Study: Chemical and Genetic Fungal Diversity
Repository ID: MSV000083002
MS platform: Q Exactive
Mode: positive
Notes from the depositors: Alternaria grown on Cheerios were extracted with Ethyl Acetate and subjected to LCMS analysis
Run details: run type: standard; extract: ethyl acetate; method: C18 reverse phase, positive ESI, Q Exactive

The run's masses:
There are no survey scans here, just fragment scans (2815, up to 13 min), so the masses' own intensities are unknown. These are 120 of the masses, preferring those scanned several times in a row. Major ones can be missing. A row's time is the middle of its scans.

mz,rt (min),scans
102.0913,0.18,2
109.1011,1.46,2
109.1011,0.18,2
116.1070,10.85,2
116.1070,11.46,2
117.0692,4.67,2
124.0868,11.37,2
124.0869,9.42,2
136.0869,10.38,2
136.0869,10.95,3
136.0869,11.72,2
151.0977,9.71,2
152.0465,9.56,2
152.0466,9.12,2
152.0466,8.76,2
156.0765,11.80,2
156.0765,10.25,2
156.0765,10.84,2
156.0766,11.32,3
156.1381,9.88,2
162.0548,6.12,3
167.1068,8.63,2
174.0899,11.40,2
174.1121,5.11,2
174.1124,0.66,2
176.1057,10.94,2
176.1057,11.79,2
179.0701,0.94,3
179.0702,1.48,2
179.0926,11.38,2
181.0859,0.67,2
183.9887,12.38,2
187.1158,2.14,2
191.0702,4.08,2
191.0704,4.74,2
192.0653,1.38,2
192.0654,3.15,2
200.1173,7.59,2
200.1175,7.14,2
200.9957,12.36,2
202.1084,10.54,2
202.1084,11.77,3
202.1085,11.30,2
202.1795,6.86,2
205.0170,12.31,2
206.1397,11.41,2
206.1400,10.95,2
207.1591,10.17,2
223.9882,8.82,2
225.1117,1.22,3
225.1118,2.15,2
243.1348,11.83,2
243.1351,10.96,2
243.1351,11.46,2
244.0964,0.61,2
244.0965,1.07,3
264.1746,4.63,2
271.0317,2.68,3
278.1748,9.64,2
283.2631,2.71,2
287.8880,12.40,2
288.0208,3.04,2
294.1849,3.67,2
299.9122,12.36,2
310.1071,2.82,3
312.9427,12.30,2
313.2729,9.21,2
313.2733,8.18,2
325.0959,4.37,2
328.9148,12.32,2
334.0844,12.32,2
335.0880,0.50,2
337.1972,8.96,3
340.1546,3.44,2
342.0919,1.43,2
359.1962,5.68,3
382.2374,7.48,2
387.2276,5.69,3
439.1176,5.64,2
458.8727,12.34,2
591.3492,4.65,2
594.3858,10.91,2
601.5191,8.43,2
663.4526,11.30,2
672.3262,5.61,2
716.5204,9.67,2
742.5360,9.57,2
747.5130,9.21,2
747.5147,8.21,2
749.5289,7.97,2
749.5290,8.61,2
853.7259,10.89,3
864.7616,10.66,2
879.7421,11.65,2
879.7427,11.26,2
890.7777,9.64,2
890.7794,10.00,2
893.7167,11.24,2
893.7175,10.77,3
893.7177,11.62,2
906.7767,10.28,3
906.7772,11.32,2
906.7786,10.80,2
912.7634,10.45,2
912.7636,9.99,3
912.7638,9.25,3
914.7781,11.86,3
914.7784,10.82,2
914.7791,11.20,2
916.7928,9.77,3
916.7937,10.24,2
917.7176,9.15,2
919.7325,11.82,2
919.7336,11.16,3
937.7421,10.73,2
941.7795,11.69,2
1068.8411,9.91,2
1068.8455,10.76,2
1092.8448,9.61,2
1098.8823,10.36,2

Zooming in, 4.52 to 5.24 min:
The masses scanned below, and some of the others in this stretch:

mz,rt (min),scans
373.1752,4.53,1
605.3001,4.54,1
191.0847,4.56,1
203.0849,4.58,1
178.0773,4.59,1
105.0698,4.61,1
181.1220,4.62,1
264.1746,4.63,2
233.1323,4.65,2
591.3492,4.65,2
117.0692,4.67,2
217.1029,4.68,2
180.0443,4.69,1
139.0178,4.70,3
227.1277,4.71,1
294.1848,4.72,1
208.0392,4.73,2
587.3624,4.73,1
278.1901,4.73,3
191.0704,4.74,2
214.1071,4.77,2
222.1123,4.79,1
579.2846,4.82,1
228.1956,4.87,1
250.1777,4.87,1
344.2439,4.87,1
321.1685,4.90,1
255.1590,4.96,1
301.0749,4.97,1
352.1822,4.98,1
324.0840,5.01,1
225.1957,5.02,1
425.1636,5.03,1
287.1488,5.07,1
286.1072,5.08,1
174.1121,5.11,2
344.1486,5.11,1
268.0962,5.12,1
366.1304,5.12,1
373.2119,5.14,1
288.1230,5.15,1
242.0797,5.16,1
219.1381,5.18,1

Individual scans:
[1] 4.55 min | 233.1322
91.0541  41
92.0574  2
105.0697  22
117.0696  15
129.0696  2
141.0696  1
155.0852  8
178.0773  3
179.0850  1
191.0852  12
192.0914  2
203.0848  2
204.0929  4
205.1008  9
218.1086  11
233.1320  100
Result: The ion is C18H17+.
Peaks:
  233.1320 C18H17+ precursor
  218.1086 C17H14+•
  205.1008 C16H13+ (loss of C2H4)
  191.0852 C15H11+ (loss of C3H6)
  155.0852 C12H11+ (loss of C6H6)
  129.0696 C10H9+ (loss of C8H8)
  117.0696 C9H9+ (loss of C9H8)
  105.0697 C8H9+ (loss of C10H8)
  91.0541 C7H7+ (loss of C11H10)

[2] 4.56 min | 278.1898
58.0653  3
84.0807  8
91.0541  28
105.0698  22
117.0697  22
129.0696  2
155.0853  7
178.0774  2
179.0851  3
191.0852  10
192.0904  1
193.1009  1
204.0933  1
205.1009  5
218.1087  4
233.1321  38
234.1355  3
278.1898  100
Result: [M+H]+ of Amitriptyline (C20H23N); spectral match. CN(C)CCC=C1c2ccccc2CCc2ccccc21. Class: Dibenzocycloheptenes.
Peaks:
  278.1898 C20H24N+ precursor
  233.1321 C18H17+ (loss of C2H7N)
  218.1087 C17H14+•
  205.1009 C16H13+ from *C=C1c2ccccc2CCc2ccccc21
  193.1009 C15H13+ (loss of C5H11N)
  191.0852 C15H11+ (loss of C5H13N)
  179.0851 C14H11+ (loss of C6H13N)
  155.0853 C12H11+ (loss of C8H13N)
  129.0696 C10H9+ (loss of C10H15N)
  117.0697 C9H9+ (loss of C11H15N)
  105.0698 C8H9+ (loss of C12H15N)
  91.0541 C7H7+ benzyl/tropylium
  84.0807 C5H10N+ (loss of C15H14)
  58.0653 C3H8N+ dimethyliminium

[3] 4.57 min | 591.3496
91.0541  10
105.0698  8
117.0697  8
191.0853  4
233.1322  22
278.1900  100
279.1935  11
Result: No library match. Formula: undetermined. Small ions: 117.0697 C9H9+, 105.0698 C8H9+, 91.0541 C7H7+.

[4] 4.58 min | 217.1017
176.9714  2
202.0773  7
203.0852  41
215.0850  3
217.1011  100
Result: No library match. Candidate ion formulas, none certain: C17H13+ 0.67.

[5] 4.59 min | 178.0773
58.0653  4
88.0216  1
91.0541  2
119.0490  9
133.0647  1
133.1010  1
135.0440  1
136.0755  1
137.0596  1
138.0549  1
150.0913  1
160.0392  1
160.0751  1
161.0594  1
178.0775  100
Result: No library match. Formula: undetermined.

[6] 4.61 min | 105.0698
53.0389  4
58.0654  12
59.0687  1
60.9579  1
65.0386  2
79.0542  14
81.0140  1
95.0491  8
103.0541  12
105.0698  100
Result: The ion is C8H9+.

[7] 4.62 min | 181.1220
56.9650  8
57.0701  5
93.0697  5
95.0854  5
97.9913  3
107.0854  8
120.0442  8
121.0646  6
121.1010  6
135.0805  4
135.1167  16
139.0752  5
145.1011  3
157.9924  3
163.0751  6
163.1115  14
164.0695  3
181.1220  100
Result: [M+H]+ of C11H16O2; best candidate, uncertain: Dihydroactinidiolide, CC1(C)CCCC2(C)OC(=O)C=C12.
Candidates for C11H16O2 [M+H]+, with the chance of each:
  Dihydroactinidiolide, CC1(C)CCCC2(C)OC(=O)C=C12 (0.58)
  6,6,8-trimethyl-2-oxabicyclo[3.3.1]non-7-en-3-one, CC1=CC(C)(C)C2CC(=O)OC1C2 (0.03)
  5-(but-3-en-1-yl)-3-propylfuran-2(5H)-one, C=CCCC1C=C(CCC)C(=O)O1 (0.03)
  not listed (0.36)
Peaks:
  181.1220 C11H17O2+ precursor
  163.1115 C11H15O+ (loss of H2O)
  145.1011 C11H13+ (loss of 2 H2O)
  139.0752 C8H11O2+ (loss of C3H6)
  135.1167 C10H15+ (loss of CH2O2)
  135.0805 C9H11O+ (loss of C2H6O)
  121.1010 C9H13+ (loss of C2H4O2)
  121.0646 C8H9O+ (loss of C3H8O)
  107.0854 C8H11+ (loss of C3H6O2)
  95.0854 C7H11+ (loss of C4H6O2)
  93.0697 C7H9+ (loss of C4H8O2)
  57.0701 C4H9+ (loss of C7H8O2)

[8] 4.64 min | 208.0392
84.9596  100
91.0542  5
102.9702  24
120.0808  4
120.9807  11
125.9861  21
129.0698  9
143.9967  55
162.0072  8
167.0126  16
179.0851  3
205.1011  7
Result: Likely calcium adduct ion: CaC7H10N3O2+.

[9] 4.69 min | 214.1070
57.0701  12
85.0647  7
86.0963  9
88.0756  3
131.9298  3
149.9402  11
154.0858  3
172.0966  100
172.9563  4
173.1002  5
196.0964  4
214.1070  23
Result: Likely formula C10H15NO4 ([M+H]+, ion C10H16NO4+).
Peaks:
  214.1070 C10H16NO4+ precursor
  172.0966 C8H14NO3+ (loss of C2H2O)
  86.0963 C5H12N+ (loss of C5H4O4)
  85.0647 C5H9O+ (loss of C5H7NO3)
  57.0701 C4H9+ (loss of C6H7NO4)

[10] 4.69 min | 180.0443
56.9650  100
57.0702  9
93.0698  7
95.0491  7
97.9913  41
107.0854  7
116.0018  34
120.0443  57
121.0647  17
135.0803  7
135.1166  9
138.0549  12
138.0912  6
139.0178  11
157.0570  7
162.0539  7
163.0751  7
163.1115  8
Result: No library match. Formula: undetermined. Small ions: 57.0702 C4H9+.

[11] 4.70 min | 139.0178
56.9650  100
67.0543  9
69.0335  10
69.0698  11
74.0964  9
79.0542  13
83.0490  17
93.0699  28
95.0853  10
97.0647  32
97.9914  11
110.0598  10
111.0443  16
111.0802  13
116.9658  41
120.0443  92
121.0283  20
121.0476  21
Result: Likely calcium adduct ion: CaC4H7N2O+. A better scan would help confirm this.

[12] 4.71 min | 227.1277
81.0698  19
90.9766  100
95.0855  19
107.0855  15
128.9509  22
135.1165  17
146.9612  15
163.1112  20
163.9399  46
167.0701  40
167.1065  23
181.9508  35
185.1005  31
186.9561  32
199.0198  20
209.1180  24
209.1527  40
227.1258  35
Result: The ion is C12H19O4+. A better scan would help confirm this. Much of the strong signal is not assigned to this ion.

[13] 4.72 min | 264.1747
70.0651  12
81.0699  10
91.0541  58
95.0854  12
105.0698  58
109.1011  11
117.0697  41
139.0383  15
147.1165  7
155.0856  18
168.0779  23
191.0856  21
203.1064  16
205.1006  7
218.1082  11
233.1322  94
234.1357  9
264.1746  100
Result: Likely Nortriptyline, CNCCC=C1c2ccccc2CCc2ccccc21 (C19H21N, [M+H]+). Class: Dibenzocycloheptenes.
Candidates for C19H21N [M+H]+, with the chance of each:
  Nortriptyline, CNCCC=C1c2ccccc2CCc2ccccc21 (0.71)
  not listed (0.29)
Peaks:
  264.1746 C19H22N+ precursor
  233.1322 C18H17+ (loss of CH5N)
  218.1082 C17H14+•
  205.1006 C16H13+ from *C=C1c2ccccc2CCc2ccccc21
  191.0856 C15H11+ (loss of C4H11N)
  155.0856 C12H11+ (loss of C7H11N)
  147.1165 C11H15+ (loss of C8H7N)
  117.0697 C9H9+ (loss of C10H13N)
  109.1011 C8H13+ (loss of C11H9N)
  105.0698 C8H9+ (loss of C11H13N)
  95.0854 C7H11+ (loss of C12H11N)
  91.0541 C7H7+ benzyl/tropylium
  81.0699 C6H9+ (loss of C13H13N)
  70.0651 C4H8N+ (loss of C15H14)

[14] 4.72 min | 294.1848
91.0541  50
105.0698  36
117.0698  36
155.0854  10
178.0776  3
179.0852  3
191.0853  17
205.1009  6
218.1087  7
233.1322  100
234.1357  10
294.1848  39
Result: The ion is C20H24NO+. Class: Dibenzocycloheptenes.
Peaks:
  294.1848 C20H24NO+ precursor
  233.1322 C18H17+ (loss of C2H7NO)
  205.1009 C16H13+ (loss of C4H11NO)
  191.0853 C15H11+ (loss of C5H13NO)
  155.0854 C12H11+ (loss of C8H13NO)
  117.0698 C9H9+ (loss of C11H15NO)
  105.0698 C8H9+ (loss of C12H15NO)
  91.0541 C7H7+

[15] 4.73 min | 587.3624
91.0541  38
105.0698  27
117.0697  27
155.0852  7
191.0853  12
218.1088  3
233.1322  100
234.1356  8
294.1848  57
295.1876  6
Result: The ion is C40H47N2O2+. Class: Dibenzocycloheptenes.
Peaks:
  294.1848 C20H24NO+
  233.1322 C18H17+
  191.0853 C15H11+
  155.0852 C12H11+
  117.0697 C9H9+
  105.0698 C8H9+
  91.0541 C7H7+

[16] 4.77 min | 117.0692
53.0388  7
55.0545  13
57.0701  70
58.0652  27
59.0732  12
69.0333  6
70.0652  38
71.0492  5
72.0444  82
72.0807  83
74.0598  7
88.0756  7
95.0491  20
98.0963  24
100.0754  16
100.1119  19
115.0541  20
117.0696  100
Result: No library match. Formula: undetermined. Small ions: 115.0541 C9H7+, 55.0545 C4H7+, 53.0388 C4H5+.

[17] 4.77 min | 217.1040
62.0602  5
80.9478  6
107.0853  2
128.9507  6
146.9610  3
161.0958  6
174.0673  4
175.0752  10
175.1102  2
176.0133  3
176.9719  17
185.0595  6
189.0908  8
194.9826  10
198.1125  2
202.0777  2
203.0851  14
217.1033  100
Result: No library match. Formula: undetermined. Small ions: 107.0853 C8H11+.

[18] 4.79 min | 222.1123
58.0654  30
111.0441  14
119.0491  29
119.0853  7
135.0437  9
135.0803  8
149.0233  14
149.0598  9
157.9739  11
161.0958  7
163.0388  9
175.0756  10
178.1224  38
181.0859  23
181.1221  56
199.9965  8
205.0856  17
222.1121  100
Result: The ion is C12H16NO3+.
Peaks:
  222.1121 C12H16NO3+ precursor
  205.0856 C12H13O3+ (loss of NH3)
  181.0859 C10H13O3+ (loss of C2H3N)
  178.1224 C11H16NO+ (loss of CO2)
  175.0756 C11H11O2+ (loss of CH5NO)
  163.0388 C9H7O3+ (loss of C3H9N)
  161.0958 C11H13O+ (loss of CH3NO2)
  149.0598 C9H9O2+ (loss of C3H7NO)
  149.0233 C8H5O3+ (loss of C4H11N)
  135.0803 C9H11O+ (loss of C3H5NO2)
  135.0437 C8H7O2+ (loss of C4H9NO)
  119.0853 C9H11+ (loss of C3H5NO3)
  119.0491 C8H7O+ (loss of C4H9NO2)
  111.0441 C6H7O2+ (loss of C6H9NO)
  58.0654 C3H8N+ (loss of C9H8O3)

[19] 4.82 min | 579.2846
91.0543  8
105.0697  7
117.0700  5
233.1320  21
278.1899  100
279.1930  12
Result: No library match. Candidate ion formulas, none certain: C24H43N4O12+ 0.10. Small ions: 105.0697 C8H9+, 91.0543 C7H7+.

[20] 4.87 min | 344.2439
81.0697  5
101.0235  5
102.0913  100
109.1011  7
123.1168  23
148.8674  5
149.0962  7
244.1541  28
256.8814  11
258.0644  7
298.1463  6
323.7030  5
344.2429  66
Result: Likely formula C18H33NO5 ([M+H]+, ion C18H34NO5+). Class: Fatty Acyls. A better scan would help confirm this.
Peaks:
  344.2429 C18H34NO5+ precursor
  244.1541 C12H22NO4+ (loss of C6H12O)
  149.0962 C10H13O+
  123.1168 C9H15+
  109.1011 C8H13+
  102.0913 C5H12NO+
  101.0235 C4H5O3+
  81.0697 C6H9+

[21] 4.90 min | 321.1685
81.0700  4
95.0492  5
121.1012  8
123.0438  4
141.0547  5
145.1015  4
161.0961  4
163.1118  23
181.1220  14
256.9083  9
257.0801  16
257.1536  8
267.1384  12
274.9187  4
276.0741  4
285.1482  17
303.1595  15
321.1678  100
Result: Likely formula C18H24O5 ([M+H]+, ion C18H25O5+).
Peaks:
  321.1678 C18H25O5+ precursor
  303.1595 C18H23O4+ (loss of H2O)
  285.1482 C18H21O3+ (loss of 2 H2O)
  267.1384 C18H19O2+ (loss of 3 H2O)
  257.1536 C17H21O2+ (loss of CH2O2 + H2O)
  181.1220 C11H17O2+ (loss of C7H8O3)
  163.1118 C11H15O+ (loss of C7H10O4)
  161.0961 C11H13O+ (loss of C7H12O4)
  145.1015 C11H13+ (loss of C7H12O5)
  141.0547 C7H9O3+ (loss of C11H16O2)
  123.0438 C7H7O2+ (loss of C11H18O3)
  121.1012 C9H13+
  95.0492 C6H7O+
  81.0700 C6H9+

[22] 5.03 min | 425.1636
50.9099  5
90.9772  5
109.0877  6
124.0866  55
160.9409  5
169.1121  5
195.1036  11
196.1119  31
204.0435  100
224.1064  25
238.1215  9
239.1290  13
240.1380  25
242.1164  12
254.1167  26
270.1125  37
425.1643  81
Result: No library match. Candidate ion formulas, none certain: C22H25N4O3S+ 0.73. Top candidate: [M+H]+ of C22H24N4O3S. Under C22H25N4O3S+: assigned product ions: 270.1125 C16H16NO3+, 254.1167 C16H16NO2+, 239.1290 C14H15N4+, 124.0866 C6H10N3+.

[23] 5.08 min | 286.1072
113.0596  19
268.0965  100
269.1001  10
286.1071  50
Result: Likely formula C16H15NO4 ([M+H]+, ion C16H16NO4+).
Candidates for C16H15NO4 [M+H]+, with the chance of each:
  Coumarin 343, O=C(O)c1cc2cc3c4c(c2oc1=O)CCCN4CCC3 (0.49)
  not listed (0.51)
Peaks:
  286.1071 C16H16NO4+ precursor
  268.0965 C16H14NO3+ (loss of H2O)
  113.0596 C6H9O2+ (loss of C10H7NO2)

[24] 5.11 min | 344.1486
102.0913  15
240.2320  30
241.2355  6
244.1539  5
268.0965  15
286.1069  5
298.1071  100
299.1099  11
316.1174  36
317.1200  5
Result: Likely formula C19H21NO5 ([M+H]+, ion C19H22NO5+).
Peaks:
  316.1174 C17H18NO5+ (loss of C2H4)
  298.1071 C17H16NO4+ (loss of C2H6O)
  286.1069 C16H16NO4+ (loss of C3H6O)
  268.0965 C16H14NO3+ (loss of C3H8O2)
  102.0913 C5H12NO+

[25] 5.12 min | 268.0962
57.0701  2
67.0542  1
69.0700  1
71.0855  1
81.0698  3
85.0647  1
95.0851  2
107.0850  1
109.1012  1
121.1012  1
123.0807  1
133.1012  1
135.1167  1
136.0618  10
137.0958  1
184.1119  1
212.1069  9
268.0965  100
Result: The ion is C16H14NO3+. This ion alone may not settle the call.

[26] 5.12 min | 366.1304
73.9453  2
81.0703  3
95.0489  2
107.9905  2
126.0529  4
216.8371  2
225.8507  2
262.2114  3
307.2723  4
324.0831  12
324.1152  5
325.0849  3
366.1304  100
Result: Elutes with scan 24, and the two masses fit one molecule, C19H21NO5, as [M+H]+ there and [M+Na]+ here. So this ion is probably C19H21NNaO5+.

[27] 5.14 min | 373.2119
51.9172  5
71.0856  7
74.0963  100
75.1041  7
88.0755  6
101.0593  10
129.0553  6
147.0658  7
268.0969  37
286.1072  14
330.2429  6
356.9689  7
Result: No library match. Candidate ion formulas, none certain: C21H29N2O4+ 0.31. Small ions: 101.0593 C5H9O2+, 88.0755 C4H10NO+, 74.0963 C4H12N+, 71.0856 C5H11+.

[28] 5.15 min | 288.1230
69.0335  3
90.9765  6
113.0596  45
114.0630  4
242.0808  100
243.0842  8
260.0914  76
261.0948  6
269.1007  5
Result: Likely formula C16H17NO4 ([M+H]+, ion C16H18NO4+).
Peaks:
  260.0914 C14H14NO4+ (loss of C2H4)
  242.0808 C14H12NO3+ (loss of C2H6O)
  113.0596 C6H9O2+ (loss of C10H9NO2)

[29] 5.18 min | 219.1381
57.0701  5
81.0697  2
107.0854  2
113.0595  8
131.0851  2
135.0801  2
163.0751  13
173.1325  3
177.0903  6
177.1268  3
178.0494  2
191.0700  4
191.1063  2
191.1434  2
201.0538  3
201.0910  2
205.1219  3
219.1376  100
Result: The ion is C14H19O2+.
Peaks:
  219.1376 C14H19O2+ precursor
  205.1219 C13H17O2+ (loss of CH2)
  191.1434 C13H19O+ (loss of CO)
  191.1063 C12H15O2+ (loss of C2H4)
  177.1268 C12H17O+ (loss of C2H2O)
  177.0903 C11H13O2+ (loss of C3H6)
  173.1325 C13H17+ (loss of CH2O2)
  163.0751 C10H11O2+ (loss of C4H8)
  135.0801 C9H11O+ (loss of C5H8O)
  131.0851 C10H11+ (loss of C4H8O2)
  113.0595 C6H9O2+ (loss of C8H10)
  107.0854 C8H11+ (loss of C6H8O2)
  81.0697 C6H9+ (loss of C8H10O2)
  57.0701 C4H9+ (loss of C10H10O2)

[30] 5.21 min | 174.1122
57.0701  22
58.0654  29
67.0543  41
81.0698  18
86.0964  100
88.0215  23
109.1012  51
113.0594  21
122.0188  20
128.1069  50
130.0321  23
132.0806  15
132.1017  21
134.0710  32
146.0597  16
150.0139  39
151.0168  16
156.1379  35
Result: Likely formula C8H15NO3 ([M+H]+, ion C8H16NO3+). Class: Carboxylic acids and derivatives.
Candidates for C8H15NO3 [M+H]+, with the chance of each:
  N-acetyl-l-leucine, CC(=O)NC(CC(C)C)C(=O)O (0.40)
  N-Acetyl-allo-isoleucine, CCC(C)C(NC(C)=O)C(=O)O (0.05)
  N-acetyl-d-norleucine, CCCCC(NC(C)=O)C(=O)O (0.05)
  not listed (0.50)
Peaks:
  132.1017 C6H14NO2+ (loss of C2H2O)
  128.1069 C7H14NO+ (loss of CH2O2)
  113.0594 C6H9O2+ (loss of C2H7NO)
  86.0964 C5H12N+ (loss of C3H4O3)
  81.0698 C6H9+ (loss of C2H7NO3)
  67.0543 C5H7+ (loss of C3H9NO3)
  58.0654 C3H8N+ (loss of C5H8O3)
  57.0701 C4H9+ (loss of C4H7NO3)

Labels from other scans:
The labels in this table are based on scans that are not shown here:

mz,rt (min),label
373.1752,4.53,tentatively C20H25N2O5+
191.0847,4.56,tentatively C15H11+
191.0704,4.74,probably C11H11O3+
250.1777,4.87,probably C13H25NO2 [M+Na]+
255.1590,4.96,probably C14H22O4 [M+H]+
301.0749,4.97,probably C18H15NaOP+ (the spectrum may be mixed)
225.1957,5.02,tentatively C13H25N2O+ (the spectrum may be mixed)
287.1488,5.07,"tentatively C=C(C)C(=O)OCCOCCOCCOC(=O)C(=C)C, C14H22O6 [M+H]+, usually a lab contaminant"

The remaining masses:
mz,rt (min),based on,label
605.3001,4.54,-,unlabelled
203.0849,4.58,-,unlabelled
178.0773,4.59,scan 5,unlabelled
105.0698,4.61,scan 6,probably C8H9+
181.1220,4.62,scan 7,"tentatively Dihydroactinidiolide, C11H16O2 [M+H]+"
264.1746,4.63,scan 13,"likely Nortriptyline, C19H21N [M+H]+"
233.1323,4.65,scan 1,C18H17+
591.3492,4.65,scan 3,unlabelled
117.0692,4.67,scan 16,unlabelled
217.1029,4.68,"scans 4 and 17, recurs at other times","unlabelled (perhaps background, or a peak's tail)"
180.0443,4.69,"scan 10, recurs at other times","unlabelled (perhaps background, or a peak's tail)"
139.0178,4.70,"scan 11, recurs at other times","probably a calcium adduct ion (perhaps background, or a peak's tail)"
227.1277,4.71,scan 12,probably C12H19O4+ (the spectrum may be mixed)
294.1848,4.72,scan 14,C20H24NO+
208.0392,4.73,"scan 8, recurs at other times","probably a calcium adduct ion (perhaps background, or a peak's tail)"
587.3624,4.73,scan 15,C40H47N2O2+
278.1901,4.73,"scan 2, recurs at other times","putatively Amitriptyline, C20H23N [M+H]+ (perhaps background, or a peak's tail)"
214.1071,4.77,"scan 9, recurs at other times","probably C10H15NO4 [M+H]+ (perhaps background, or a peak's tail)"
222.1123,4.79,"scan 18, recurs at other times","C12H16NO3+ (perhaps background, or a peak's tail)"
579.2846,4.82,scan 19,unlabelled
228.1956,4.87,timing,probably [M+H]+ of the molecule that gives 250.1777 (C13H25NO2)
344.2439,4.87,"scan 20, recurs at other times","probably C18H33NO5 [M+H]+ (perhaps background, or a peak's tail)"
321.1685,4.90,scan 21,probably C18H24O5 [M+H]+
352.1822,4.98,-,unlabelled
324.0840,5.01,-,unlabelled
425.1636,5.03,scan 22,unlabelled
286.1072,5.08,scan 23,probably C16H15NO4 [M+H]+
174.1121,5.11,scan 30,probably C8H15NO3 [M+H]+
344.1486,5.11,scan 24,probably C19H21NO5 [M+H]+
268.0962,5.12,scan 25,probably C16H14NO3+
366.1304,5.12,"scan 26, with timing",probably [M+Na]+ of the molecule that gives 344.1486 (C19H21NO5)
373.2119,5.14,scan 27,unlabelled
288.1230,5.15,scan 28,probably C16H17NO4 [M+H]+
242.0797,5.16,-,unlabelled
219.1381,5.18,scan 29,C14H19O2+

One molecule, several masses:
- At 4.87 min, 2 masses probably come from one molecule, C13H25NO2: 250.1777 [M+Na]+ and 228.1956 [M+H]+.
- At 5.11 min, 2 masses probably come from one molecule, C19H21NO5: 344.1486 [M+H]+ and 366.1304 [M+Na]+.